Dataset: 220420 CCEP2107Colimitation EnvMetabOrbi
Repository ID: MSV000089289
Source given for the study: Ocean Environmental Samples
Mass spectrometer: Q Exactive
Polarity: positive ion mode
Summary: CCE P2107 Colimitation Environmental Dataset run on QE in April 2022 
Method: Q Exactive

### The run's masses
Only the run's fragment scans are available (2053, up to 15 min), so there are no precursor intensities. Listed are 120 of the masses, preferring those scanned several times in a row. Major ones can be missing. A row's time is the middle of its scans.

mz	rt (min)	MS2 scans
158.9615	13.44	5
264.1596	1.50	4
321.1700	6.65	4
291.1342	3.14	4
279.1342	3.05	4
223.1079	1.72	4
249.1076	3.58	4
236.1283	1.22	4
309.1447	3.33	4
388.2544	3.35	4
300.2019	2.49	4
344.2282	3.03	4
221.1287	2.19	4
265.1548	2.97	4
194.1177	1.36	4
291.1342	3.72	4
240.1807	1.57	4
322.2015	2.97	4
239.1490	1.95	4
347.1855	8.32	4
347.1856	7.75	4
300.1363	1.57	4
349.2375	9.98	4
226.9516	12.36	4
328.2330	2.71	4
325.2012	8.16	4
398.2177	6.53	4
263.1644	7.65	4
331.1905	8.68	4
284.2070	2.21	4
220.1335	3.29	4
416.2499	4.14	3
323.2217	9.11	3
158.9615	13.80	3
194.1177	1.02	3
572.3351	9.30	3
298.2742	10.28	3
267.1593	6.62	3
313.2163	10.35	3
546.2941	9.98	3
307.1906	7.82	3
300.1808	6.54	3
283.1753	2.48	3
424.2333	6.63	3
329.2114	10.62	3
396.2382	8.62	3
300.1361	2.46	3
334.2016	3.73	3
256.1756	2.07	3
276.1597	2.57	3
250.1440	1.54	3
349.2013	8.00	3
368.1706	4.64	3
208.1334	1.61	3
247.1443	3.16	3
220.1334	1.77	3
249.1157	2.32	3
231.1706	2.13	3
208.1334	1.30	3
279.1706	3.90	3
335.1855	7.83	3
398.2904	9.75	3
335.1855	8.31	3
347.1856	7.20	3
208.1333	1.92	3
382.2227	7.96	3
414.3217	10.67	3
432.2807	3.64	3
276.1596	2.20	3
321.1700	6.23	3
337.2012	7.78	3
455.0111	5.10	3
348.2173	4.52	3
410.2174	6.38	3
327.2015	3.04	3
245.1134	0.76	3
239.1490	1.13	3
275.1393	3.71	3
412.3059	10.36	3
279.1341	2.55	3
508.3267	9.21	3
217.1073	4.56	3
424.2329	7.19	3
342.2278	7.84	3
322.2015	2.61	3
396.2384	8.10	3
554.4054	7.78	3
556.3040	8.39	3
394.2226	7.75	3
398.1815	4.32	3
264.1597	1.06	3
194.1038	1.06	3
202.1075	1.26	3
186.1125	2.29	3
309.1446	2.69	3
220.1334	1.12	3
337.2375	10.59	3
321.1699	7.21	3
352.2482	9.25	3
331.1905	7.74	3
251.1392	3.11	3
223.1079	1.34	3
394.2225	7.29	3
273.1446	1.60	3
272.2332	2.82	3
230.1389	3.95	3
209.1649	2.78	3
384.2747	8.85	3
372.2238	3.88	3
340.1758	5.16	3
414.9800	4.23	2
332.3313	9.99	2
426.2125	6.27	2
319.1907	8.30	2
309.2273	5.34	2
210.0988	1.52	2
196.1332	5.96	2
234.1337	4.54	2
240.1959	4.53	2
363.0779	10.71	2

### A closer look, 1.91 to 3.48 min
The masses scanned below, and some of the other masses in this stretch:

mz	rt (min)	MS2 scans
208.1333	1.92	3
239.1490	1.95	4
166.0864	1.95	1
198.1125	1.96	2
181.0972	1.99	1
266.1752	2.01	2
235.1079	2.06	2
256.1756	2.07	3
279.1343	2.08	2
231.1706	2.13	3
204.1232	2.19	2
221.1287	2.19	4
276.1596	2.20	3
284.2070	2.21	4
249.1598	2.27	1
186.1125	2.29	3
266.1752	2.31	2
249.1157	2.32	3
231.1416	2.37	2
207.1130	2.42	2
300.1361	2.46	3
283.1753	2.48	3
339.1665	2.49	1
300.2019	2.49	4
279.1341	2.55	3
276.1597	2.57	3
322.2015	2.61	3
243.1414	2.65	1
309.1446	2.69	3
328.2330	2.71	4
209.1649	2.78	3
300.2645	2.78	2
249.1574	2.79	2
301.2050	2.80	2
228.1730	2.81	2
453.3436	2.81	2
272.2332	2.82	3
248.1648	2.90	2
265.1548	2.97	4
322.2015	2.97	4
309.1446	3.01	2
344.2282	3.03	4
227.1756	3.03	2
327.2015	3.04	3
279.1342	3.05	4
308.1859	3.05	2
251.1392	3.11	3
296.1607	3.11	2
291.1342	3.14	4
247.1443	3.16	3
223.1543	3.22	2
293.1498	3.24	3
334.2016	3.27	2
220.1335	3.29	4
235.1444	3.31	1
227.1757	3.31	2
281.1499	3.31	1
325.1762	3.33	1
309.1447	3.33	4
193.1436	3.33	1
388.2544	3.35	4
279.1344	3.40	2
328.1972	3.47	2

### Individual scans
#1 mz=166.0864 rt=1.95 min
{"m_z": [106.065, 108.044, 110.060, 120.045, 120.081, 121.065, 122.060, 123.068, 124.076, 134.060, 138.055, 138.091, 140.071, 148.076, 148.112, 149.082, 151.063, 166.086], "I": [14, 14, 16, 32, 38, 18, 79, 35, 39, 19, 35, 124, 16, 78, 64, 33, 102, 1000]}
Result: The ion is C9H12NO2+.
Peak formulas, by exact mass:
  106.065 C7H8N+ (loss of C2H4O2)
  108.044 C6H6NO+ (loss of C3H6O)
  110.060 C6H8NO+ (loss of C3H4O)
  120.045 C7H6NO+ (loss of C2H6O)
  120.081 C8H10N+ (loss of CH2O2)
  121.065 C8H9O+ (loss of CH3NO)
  122.060 C7H8NO+ (loss of C2H4O)
  123.068 C7H9NO+•
  124.076 C7H10NO+ (loss of C2H2O)
  134.060 C8H8NO+ (loss of CH4O)
  138.055 C7H8NO2+ (loss of C2H4)
  138.091 C8H12NO+ (loss of CO)
  140.071 C7H10NO2+ (loss of C2H2)
  148.076 C9H10NO+ (loss of H2O)
  151.063 C8H9NO2+•
  166.086 precursor

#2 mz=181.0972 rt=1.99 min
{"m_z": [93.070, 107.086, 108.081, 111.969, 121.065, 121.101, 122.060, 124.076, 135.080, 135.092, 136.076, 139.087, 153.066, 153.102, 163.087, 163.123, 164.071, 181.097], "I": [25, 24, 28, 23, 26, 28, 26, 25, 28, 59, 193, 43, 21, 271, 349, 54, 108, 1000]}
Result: The ion is C9H13N2O2+.
Peak formulas, by exact mass:
  93.070 C7H9+ (loss of C2H4N2O2)
  107.086 C8H11+ (loss of CH2N2O2)
  108.081 C7H10N+ (loss of C2H3NO2)
  121.065 C8H9O+ (loss of CH4N2O)
  122.060 C7H8NO+ (loss of C2H5NO)
  124.076 C7H10NO+ (loss of C2H3NO)
  135.092 C8H11N2+ (loss of CH2O2)
  136.076 C8H10NO+ (loss of CH3NO)
  139.087 C7H11N2O+ (loss of C2H2O)
  153.066 C7H9N2O2+ (loss of C2H4)
  153.102 C8H13N2O+ (loss of CO)
  163.087 C9H11N2O+ (loss of H2O)
  164.071 C9H10NO2+ (loss of NH3)
  181.097 precursor

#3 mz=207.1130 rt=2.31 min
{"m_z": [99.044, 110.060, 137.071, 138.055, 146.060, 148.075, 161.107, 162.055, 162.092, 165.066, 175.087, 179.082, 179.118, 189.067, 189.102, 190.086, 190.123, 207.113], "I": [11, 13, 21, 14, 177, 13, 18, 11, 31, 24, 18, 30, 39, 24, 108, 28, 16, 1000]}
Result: The ion is C11H15N2O2+.
Peak formulas, by exact mass:
  99.044 C5H7O2+
  110.060 C6H8NO+ (loss of C5H7NO)
  137.071 C7H9N2O+ (loss of C4H6O)
  138.055 C7H8NO2+ (loss of C4H7N)
  146.060 C9H8NO+ (loss of C2H7NO)
  148.075 C9H10NO+ (loss of C2H5NO)
  161.107 C10H13N2+ (loss of CH2O2)
  162.055 C9H8NO2+ (loss of C2H7N)
  162.092 C10H12NO+ (loss of CH3NO)
  165.066 C8H9N2O2+ (loss of C3H6)
  175.087 C10H11N2O+ (loss of CH4O)
  179.082 C9H11N2O2+ (loss of C2H4)
  179.118 C10H15N2O+ (loss of CO)
  189.102 C11H13N2O+ (loss of H2O)
  190.086 C11H12NO2+ (loss of NH3)
  207.113 precursor

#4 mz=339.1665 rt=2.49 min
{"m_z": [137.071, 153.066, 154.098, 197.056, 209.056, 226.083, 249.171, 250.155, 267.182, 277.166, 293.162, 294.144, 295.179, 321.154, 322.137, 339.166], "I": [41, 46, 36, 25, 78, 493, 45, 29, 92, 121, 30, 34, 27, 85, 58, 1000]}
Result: Tentative composition C15H23N4O5+.
Peak formulas, by exact mass:
  137.071 C7H9N2O+
  153.066 C7H9N2O2+
  154.098 C7H12N3O+
  197.056 C8H9N2O4+
  209.056 C9H9N2O4+
  226.083 C9H12N3O4+
  249.171 C13H21N4O+ (loss of C2H2O4)
  250.155 C13H20N3O2+ (loss of C2H3NO3)
  267.182 C13H23N4O2+ (loss of C2O3)
  277.166 C14H21N4O2+ (loss of CH2O3)
  293.162 C14H21N4O3+ (loss of CH2O2)
  294.144 C14H20N3O4+ (loss of CH3NO)
  339.166 precursor

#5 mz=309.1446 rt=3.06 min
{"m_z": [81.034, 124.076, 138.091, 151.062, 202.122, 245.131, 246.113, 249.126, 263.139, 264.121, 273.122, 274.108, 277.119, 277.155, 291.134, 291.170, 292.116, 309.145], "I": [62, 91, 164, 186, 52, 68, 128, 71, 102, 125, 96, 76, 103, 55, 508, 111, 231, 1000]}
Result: The ion is C15H21N2O5+.
Peak formulas, by exact mass:
  81.034 C5H5O+
  124.076 C7H10NO+
  138.091 C8H12NO+
  202.122 C13H16NO+
  246.113 C14H16NO3+ (loss of CH5NO2)
  263.139 C14H19N2O3+ (loss of CH2O2)
  274.108 C15H16NO4+ (loss of H2O + NH3)
  277.119 C14H17N2O4+ (loss of CH4O)
  291.134 C15H19N2O4+ (loss of H2O)
  309.145 precursor

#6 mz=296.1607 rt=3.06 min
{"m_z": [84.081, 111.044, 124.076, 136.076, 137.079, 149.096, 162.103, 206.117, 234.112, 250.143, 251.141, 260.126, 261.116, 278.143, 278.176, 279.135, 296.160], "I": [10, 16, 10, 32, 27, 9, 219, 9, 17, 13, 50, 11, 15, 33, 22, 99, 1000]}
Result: Tentative composition C14H22N3O4+. This ion alone may not settle the call.
Peak formulas, by exact mass:
  84.081 C5H10N+
  111.044 C6H7O2+
  124.076 C7H10NO+
  136.076 C8H10NO+
  149.096 C10H13O+
  162.103 C9H12N3+
  206.117 C12H16NO2+ (loss of C2H6N2O2)
  234.112 C13H16NO3+ (loss of CH6N2O)
  279.135 C14H19N2O4+ (loss of NH3)
  296.160 precursor

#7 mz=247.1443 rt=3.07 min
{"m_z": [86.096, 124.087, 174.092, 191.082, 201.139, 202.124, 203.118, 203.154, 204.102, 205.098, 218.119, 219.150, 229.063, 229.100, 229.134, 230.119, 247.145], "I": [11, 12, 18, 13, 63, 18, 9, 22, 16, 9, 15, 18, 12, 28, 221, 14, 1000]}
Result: The ion is C14H19N2O2+.
Peak formulas, by exact mass:
  86.096 C5H12N+
  174.092 C11H12NO+ (loss of C3H7NO)
  191.082 C10H11N2O2+ (loss of C4H8)
  201.139 C13H17N2+ (loss of CH2O2)
  202.124 C13H16NO+ (loss of CH3NO)
  203.118 C12H15N2O+ (loss of C2H4O)
  203.154 C13H19N2+ (loss of CO2)
  204.102 C12H14NO2+ (loss of C2H5N)
  205.098 C11H13N2O2+ (loss of C3H6)
  219.150 C13H19N2O+ (loss of CO)
  229.134 C14H17N2O+ (loss of H2O)
  230.119 C14H16NO2+ (loss of NH3)
  247.145 precursor

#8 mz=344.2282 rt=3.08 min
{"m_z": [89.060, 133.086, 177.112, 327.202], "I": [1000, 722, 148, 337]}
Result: [M+NH4]+ of C14H30O8: heptaethylene glycol, OCCOCCOCCOCCOCCOCCOCCO. Class: Organooxygen compounds.
Peak formulas, by exact mass:
  89.060 C4H9O2+ (*CCOCCO)
  177.112 C8H17O4+ (*CCOCCOCCOCCO)
  327.202 C14H31O8+ (loss of NH3)
Ranked candidates for C14H30O8 [M+NH4]+:
  heptaethylene glycol, OCCOCCOCCOCCOCCOCCOCCO: 96%
  something else: 4%

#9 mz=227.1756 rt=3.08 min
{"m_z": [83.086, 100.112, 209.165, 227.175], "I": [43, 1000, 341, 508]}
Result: The ion is C12H23N2O2+.
Peak formulas, by exact mass:
  83.086 C6H11+
  100.112 C6H14N+
  209.165 C12H21N2O+ (loss of H2O)
  227.175 precursor

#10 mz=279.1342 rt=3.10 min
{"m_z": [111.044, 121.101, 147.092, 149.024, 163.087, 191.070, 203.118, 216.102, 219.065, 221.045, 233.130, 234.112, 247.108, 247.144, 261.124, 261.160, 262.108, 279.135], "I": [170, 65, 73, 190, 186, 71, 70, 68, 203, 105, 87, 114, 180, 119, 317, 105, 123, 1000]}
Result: Tentative composition C14H19N2O4+.
Peak formulas, by exact mass:
  111.044 C6H7O2+
  147.092 C9H11N2+
  149.024 C8H5O3+
  163.087 C9H11N2O+
  191.070 C11H11O3+ (loss of C3H8N2O)
  203.118 C12H15N2O+ (loss of C2H4O3)
  216.102 C13H14NO2+ (loss of CH5NO2)
  219.065 C12H11O4+ (loss of C2H8N2)
  234.112 C13H16NO3+ (loss of CH3NO)
  247.108 C13H15N2O3+ (loss of CH4O)
  261.124 C14H17N2O3+ (loss of H2O)
  262.108 C14H16NO4+ (loss of NH3)
  279.135 precursor

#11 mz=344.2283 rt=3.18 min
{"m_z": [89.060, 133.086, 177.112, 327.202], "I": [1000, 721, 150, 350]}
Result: [M+NH4]+ of C14H30O8: heptaethylene glycol, OCCOCCOCCOCCOCCOCCOCCO. Class: Organooxygen compounds.
Peak formulas, by exact mass:
  89.060 C4H9O2+ (*CCOCCO)
  177.112 C8H17O4+ (*CCOCCOCCOCCO)
  327.202 C14H31O8+ (loss of NH3)
Ranked candidates for C14H30O8 [M+NH4]+:
  heptaethylene glycol, OCCOCCOCCOCCOCCOCCOCCO: 96%
  something else: 4%

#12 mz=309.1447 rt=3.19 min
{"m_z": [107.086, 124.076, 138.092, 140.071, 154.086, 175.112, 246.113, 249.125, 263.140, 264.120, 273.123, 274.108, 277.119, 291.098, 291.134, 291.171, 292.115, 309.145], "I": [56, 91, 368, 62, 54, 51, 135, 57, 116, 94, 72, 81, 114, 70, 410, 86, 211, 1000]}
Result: The ion is C15H21N2O5+.
Peak formulas, by exact mass:
  107.086 C8H11+
  124.076 C7H10NO+
  138.092 C8H12NO+
  140.071 C7H10NO2+
  154.086 C8H12NO2+
  175.112 C12H15O+
  246.113 C14H16NO3+ (loss of CH5NO2)
  263.140 C14H19N2O3+ (loss of CH2O2)
  274.108 C15H16NO4+ (loss of H2O + NH3)
  277.119 C14H17N2O4+ (loss of CH4O)
  291.134 C15H19N2O4+ (loss of H2O)
  309.145 precursor

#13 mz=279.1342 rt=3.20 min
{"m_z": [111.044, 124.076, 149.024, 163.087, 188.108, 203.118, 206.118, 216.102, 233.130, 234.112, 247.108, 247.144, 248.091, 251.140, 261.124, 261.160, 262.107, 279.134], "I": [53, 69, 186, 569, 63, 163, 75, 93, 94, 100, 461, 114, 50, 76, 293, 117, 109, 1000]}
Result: The ion is C14H19N2O4+.
Peak formulas, by exact mass:
  111.044 C6H7O2+
  124.076 C7H10NO+
  149.024 C8H5O3+
  163.087 C9H11N2O+
  203.118 C12H15N2O+ (loss of C2H4O3)
  206.118 C12H16NO2+ (loss of C2H3NO2)
  216.102 C13H14NO2+ (loss of CH5NO2)
  234.112 C13H16NO3+ (loss of CH3NO)
  247.108 C13H15N2O3+ (loss of CH4O)
  248.091 C13H14NO4+ (loss of CH5N)
  251.140 C13H19N2O3+ (loss of CO)
  261.124 C14H17N2O3+ (loss of H2O)
  262.107 C14H16NO4+ (loss of NH3)
  279.134 precursor

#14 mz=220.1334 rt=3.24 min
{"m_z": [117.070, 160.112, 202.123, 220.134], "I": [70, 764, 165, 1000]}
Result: The ion is C13H18NO2+.
Peak formulas, by exact mass:
  117.070 C9H9+
  160.112 C11H14N+ (loss of C2H4O2)
  202.123 C13H16NO+ (loss of H2O)
  220.134 precursor
Ranked candidates for C13H17NO2 [M+H]+:
  methyl (2S,5R)-5-benzylpyrrolidine-2-carboxylate, COC(=O)C1CCC(Cc2ccccc2)N1: 30%
  methyl 6-phenylpiperidine-2-carboxylate, COC(=O)C1CCCC(c2ccccc2)N1: 3%
  something else: 67%

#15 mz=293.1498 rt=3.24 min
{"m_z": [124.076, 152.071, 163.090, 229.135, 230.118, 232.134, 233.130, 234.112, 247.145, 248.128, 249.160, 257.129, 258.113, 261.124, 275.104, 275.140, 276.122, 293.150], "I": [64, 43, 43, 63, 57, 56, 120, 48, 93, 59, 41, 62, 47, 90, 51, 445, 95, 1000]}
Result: The ion is C15H21N2O4+.
Peak formulas, by exact mass:
  124.076 C7H10NO+
  152.071 C8H10NO2+
  230.118 C14H16NO2+ (loss of CH5NO2)
  232.134 C14H18NO2+ (loss of CH3NO2)
  233.130 C13H17N2O2+ (loss of C2H4O2)
  234.112 C13H16NO3+ (loss of C2H5NO)
  247.145 C14H19N2O2+ (loss of CH2O2)
  248.128 C14H18NO3+ (loss of CH3NO)
  249.160 C14H21N2O2+ (loss of CO2)
  257.129 C15H17N2O2+ (loss of 2 H2O)
  258.113 C15H16NO3+ (loss of H2O + NH3)
  261.124 C14H17N2O3+ (loss of CH4O)
  275.140 C15H19N2O3+ (loss of H2O)
  293.150 precursor

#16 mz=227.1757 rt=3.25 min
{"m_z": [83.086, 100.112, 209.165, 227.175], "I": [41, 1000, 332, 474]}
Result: The ion is C12H23N2O2+.
Peak formulas, by exact mass:
  83.086 C6H11+
  100.112 C6H14N+
  209.165 C12H21N2O+ (loss of H2O)
  227.175 precursor

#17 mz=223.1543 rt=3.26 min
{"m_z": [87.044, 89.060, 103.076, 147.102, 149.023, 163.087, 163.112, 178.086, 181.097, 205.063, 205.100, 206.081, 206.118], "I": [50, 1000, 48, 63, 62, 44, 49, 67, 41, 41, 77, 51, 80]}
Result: Ion C10H23O5+, likely [M+H]+ of C10H22O5; structure open. Class: Organooxygen compounds.
Peak formulas, by exact mass:
  87.044 C4H7O2+
  89.060 C4H9O2+
  103.076 C5H11O2+
  147.102 C7H15O3+ (loss of C3H8O2)

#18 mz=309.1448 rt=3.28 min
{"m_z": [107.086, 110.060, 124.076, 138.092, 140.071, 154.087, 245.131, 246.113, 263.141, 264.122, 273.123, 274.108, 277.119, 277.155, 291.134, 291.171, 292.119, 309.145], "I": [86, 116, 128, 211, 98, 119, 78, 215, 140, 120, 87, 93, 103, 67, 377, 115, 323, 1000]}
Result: The ion is C15H21N2O5+.
Peak formulas, by exact mass:
  107.086 C8H11+
  110.060 C6H8NO+
  124.076 C7H10NO+
  138.092 C8H12NO+
  140.071 C7H10NO2+
  154.087 C8H12NO2+
  246.113 C14H16NO3+ (loss of CH5NO2)
  274.108 C15H16NO4+ (loss of H2O + NH3)
  277.119 C14H17N2O4+ (loss of CH4O)
  291.134 C15H19N2O4+ (loss of H2O)
  292.119 C15H18NO5+ (loss of NH3)
  309.145 precursor

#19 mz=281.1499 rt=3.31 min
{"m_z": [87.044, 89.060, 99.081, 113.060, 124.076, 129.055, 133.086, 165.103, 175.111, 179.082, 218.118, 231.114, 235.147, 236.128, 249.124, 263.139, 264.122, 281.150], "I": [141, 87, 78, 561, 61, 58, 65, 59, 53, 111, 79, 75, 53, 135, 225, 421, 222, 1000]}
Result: The ion is C14H21N2O4+.
Peak formulas, by exact mass:
  87.044 C4H7O2+
  99.081 C6H11O+
  113.060 C6H9O2+
  124.076 C7H10NO+
  129.055 C6H9O3+
  165.103 C9H13N2O+
  179.082 C9H11N2O2+
  218.118 C13H16NO2+ (loss of CH5NO2)
  231.114 C13H15N2O2+
  236.128 C13H18NO3+ (loss of CH3NO)
  249.124 C13H17N2O3+ (loss of CH4O)
  263.139 C14H19N2O3+ (loss of H2O)
  264.122 C14H18NO4+ (loss of NH3)
  281.150 precursor

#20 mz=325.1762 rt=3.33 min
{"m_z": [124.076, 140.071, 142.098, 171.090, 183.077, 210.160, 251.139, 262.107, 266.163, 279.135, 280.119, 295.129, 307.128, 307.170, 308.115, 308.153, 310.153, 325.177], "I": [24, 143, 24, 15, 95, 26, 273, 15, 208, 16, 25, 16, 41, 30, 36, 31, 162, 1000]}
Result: Tentative composition C16H25N2O5+.
Peak formulas, by exact mass:
  124.076 C7H10NO+
  140.071 C7H10NO2+
  183.077 C8H11N2O3+
  251.139 C13H19N2O3+ (loss of C3H6O2)
  262.107 C14H16NO4+
  266.163 C14H22N2O3+•
  280.119 C14H18NO5+ (loss of C2H7N)
  295.129 C14H19N2O5+ (loss of C2H6)
  310.153 C15H22N2O5+•
  325.177 precursor

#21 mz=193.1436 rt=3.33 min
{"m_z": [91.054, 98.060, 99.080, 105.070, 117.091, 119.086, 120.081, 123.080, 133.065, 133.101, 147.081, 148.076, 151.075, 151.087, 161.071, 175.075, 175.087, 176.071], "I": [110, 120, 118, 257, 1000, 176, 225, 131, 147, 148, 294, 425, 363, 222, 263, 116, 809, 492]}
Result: Small ions: 120.081 C8H10N+, 117.091 C6H13O2+. Often a marker: 120.081 (phenylalanine immonium); isomers are possible.

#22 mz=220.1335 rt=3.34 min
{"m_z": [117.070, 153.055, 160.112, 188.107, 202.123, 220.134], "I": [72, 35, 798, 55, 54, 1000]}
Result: The ion is C13H18NO2+.
Peak formulas, by exact mass:
  117.070 C9H9+
  160.112 C11H14N+ (loss of C2H4O2)
  188.107 C12H14NO+ (loss of CH4O)
  202.123 C13H16NO+ (loss of H2O)
  220.134 precursor
Ranked candidates for C13H17NO2 [M+H]+:
  methyl (2S,5R)-5-benzylpyrrolidine-2-carboxylate, COC(=O)C1CCC(Cc2ccccc2)N1: 30%
  methyl 6-phenylpiperidine-2-carboxylate, COC(=O)C1CCCC(c2ccccc2)N1: 3%
  something else: 67%

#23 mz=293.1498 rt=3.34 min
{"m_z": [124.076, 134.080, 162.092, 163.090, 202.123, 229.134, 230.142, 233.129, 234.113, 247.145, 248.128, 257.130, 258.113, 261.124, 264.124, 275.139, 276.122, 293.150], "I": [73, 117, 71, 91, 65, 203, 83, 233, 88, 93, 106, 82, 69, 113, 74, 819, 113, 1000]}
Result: The ion is C15H21N2O4+.
Peak formulas, by exact mass:
  124.076 C7H10NO+
  162.092 C10H12NO+
  202.123 C13H16NO+ (loss of C2H5NO3)
  229.134 C14H17N2O+ (loss of CH2O2 + H2O)
  230.142 C14H18N2O+•
  233.129 C13H17N2O2+ (loss of C2H4O2)
  234.113 C13H16NO3+ (loss of C2H5NO)
  247.145 C14H19N2O2+ (loss of CH2O2)
  248.128 C14H18NO3+ (loss of CH3NO)
  257.130 C15H17N2O2+ (loss of 2 H2O)
  258.113 C15H16NO3+ (loss of H2O + NH3)
  261.124 C14H17N2O3+ (loss of CH4O)
  264.124 C14H18NO4+ (loss of CH3N)
  275.139 C15H19N2O3+ (loss of H2O)
  276.122 C15H18NO4+ (loss of NH3)
  293.150 precursor

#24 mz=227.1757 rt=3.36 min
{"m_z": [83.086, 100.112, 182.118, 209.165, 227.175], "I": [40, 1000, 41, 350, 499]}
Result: The ion is C12H23N2O2+.
Peak formulas, by exact mass:
  83.086 C6H11+
  100.112 C6H14N+
  182.118 C10H16NO2+ (loss of C2H7N)
  209.165 C12H21N2O+ (loss of H2O)
  227.175 precursor

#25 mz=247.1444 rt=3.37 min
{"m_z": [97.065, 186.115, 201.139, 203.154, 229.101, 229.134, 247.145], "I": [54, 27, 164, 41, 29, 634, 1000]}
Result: The ion is C14H19N2O2+.
Peak formulas, by exact mass:
  97.065 C6H9O+
  201.139 C13H17N2+ (loss of CH2O2)
  203.154 C13H19N2+ (loss of CO2)
  229.134 C14H17N2O+ (loss of H2O)
  247.145 precursor

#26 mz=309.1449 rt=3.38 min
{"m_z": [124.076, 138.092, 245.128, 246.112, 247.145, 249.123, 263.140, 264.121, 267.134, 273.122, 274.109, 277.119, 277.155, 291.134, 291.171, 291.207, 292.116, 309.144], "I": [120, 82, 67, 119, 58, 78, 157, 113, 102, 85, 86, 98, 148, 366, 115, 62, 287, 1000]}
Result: The ion is C15H21N2O5+.
Peak formulas, by exact mass:
  124.076 C7H10NO+
  138.092 C8H12NO+
  245.128 C14H17N2O2+ (loss of CH2O2 + H2O)
  246.112 C14H16NO3+ (loss of CH5NO2)
  247.145 C14H19N2O2+ (loss of CH2O3)
  249.123 C13H17N2O3+ (loss of C2H4O2)
  267.134 C13H19N2O4+ (loss of C2H2O)
  277.119 C14H17N2O4+ (loss of CH4O)
  291.134 C15H19N2O4+ (loss of H2O)
  309.144 precursor

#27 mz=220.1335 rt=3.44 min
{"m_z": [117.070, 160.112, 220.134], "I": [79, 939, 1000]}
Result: The ion is C13H18NO2+.
Peak formulas, by exact mass:
  117.070 C9H9+
  160.112 C11H14N+ (loss of C2H4O2)
  220.134 precursor
Ranked candidates for C13H17NO2 [M+H]+:
  methyl (2S,5R)-5-benzylpyrrolidine-2-carboxylate, COC(=O)C1CCC(Cc2ccccc2)N1: 30%
  methyl 6-phenylpiperidine-2-carboxylate, COC(=O)C1CCCC(c2ccccc2)N1: 3%
  something else: 67%

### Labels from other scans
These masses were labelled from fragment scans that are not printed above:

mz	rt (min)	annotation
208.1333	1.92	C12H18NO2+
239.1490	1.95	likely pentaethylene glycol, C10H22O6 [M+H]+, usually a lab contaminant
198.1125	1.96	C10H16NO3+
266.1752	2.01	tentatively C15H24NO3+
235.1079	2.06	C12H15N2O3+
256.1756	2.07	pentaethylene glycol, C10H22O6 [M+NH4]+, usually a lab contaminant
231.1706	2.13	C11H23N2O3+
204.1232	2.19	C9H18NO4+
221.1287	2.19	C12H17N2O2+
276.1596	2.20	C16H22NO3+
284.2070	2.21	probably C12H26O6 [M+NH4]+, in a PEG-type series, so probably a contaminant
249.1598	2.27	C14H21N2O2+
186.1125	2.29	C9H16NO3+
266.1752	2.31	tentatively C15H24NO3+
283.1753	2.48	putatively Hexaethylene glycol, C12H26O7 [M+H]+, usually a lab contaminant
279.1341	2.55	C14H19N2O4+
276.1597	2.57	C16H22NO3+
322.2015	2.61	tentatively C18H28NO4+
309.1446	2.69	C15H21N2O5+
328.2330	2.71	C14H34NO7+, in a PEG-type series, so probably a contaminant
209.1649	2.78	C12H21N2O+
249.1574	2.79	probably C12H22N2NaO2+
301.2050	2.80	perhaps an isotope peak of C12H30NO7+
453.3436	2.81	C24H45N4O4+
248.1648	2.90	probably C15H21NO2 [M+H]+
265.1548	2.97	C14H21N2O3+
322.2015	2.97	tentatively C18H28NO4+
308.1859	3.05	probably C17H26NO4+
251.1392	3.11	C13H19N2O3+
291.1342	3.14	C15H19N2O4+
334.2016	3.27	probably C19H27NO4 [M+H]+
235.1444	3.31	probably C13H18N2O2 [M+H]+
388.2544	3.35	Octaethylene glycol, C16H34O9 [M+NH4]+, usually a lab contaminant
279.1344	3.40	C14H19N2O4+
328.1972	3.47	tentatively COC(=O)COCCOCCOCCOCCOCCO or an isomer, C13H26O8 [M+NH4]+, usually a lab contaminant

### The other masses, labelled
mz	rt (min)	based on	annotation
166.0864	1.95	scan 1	C9H12NO2+
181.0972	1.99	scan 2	C9H13N2O2+
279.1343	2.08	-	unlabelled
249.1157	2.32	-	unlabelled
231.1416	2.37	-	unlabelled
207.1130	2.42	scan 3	C11H15N2O2+
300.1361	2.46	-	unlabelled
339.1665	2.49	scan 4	tentatively C15H23N4O5+
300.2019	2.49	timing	probably [M+NH4]+ of the molecule that gives 283.1753 (putatively Hexaethylene glycol), usually a lab contaminant
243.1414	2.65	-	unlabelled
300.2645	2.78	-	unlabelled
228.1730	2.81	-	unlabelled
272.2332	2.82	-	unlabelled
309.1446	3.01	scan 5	C15H21N2O5+
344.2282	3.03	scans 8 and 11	heptaethylene glycol, C14H30O8 [M+NH4]+, usually a lab contaminant
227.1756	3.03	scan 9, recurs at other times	C12H23N2O2+ (perhaps background, or a peak's tail)
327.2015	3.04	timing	probably [M+H]+ of the molecule that gives 344.2282 (heptaethylene glycol), usually a lab contaminant
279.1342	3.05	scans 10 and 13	tentatively C14H19N2O4+
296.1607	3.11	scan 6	tentatively C14H22N3O4+
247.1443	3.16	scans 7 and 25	C14H19N2O2+
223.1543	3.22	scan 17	probably C10H22O5 [M+H]+, in a PEG-type series, so probably a contaminant
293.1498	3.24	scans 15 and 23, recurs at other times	C15H21N2O4+ (perhaps background, or a peak's tail)
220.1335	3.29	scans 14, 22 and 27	C13H18NO2+
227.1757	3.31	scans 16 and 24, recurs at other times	C12H23N2O2+ (perhaps background, or a peak's tail)
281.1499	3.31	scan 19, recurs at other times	C14H21N2O4+ (perhaps background, or a peak's tail)
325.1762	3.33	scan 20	tentatively C16H25N2O5+
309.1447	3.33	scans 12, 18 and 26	C15H21N2O5+
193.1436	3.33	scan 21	unlabelled

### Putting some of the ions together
- At 2.48 min, 2 masses probably come from one molecule, putatively Hexaethylene glycol (C12H26O7), usually a lab contaminant: 283.1753 [M+H]+ and 300.2019 [M+NH4]+.
- At 3.03 min, 2 masses probably come from one molecule, heptaethylene glycol (C14H30O8), usually a lab contaminant: 344.2282 [M+NH4]+ and 327.2015 [M+H]+.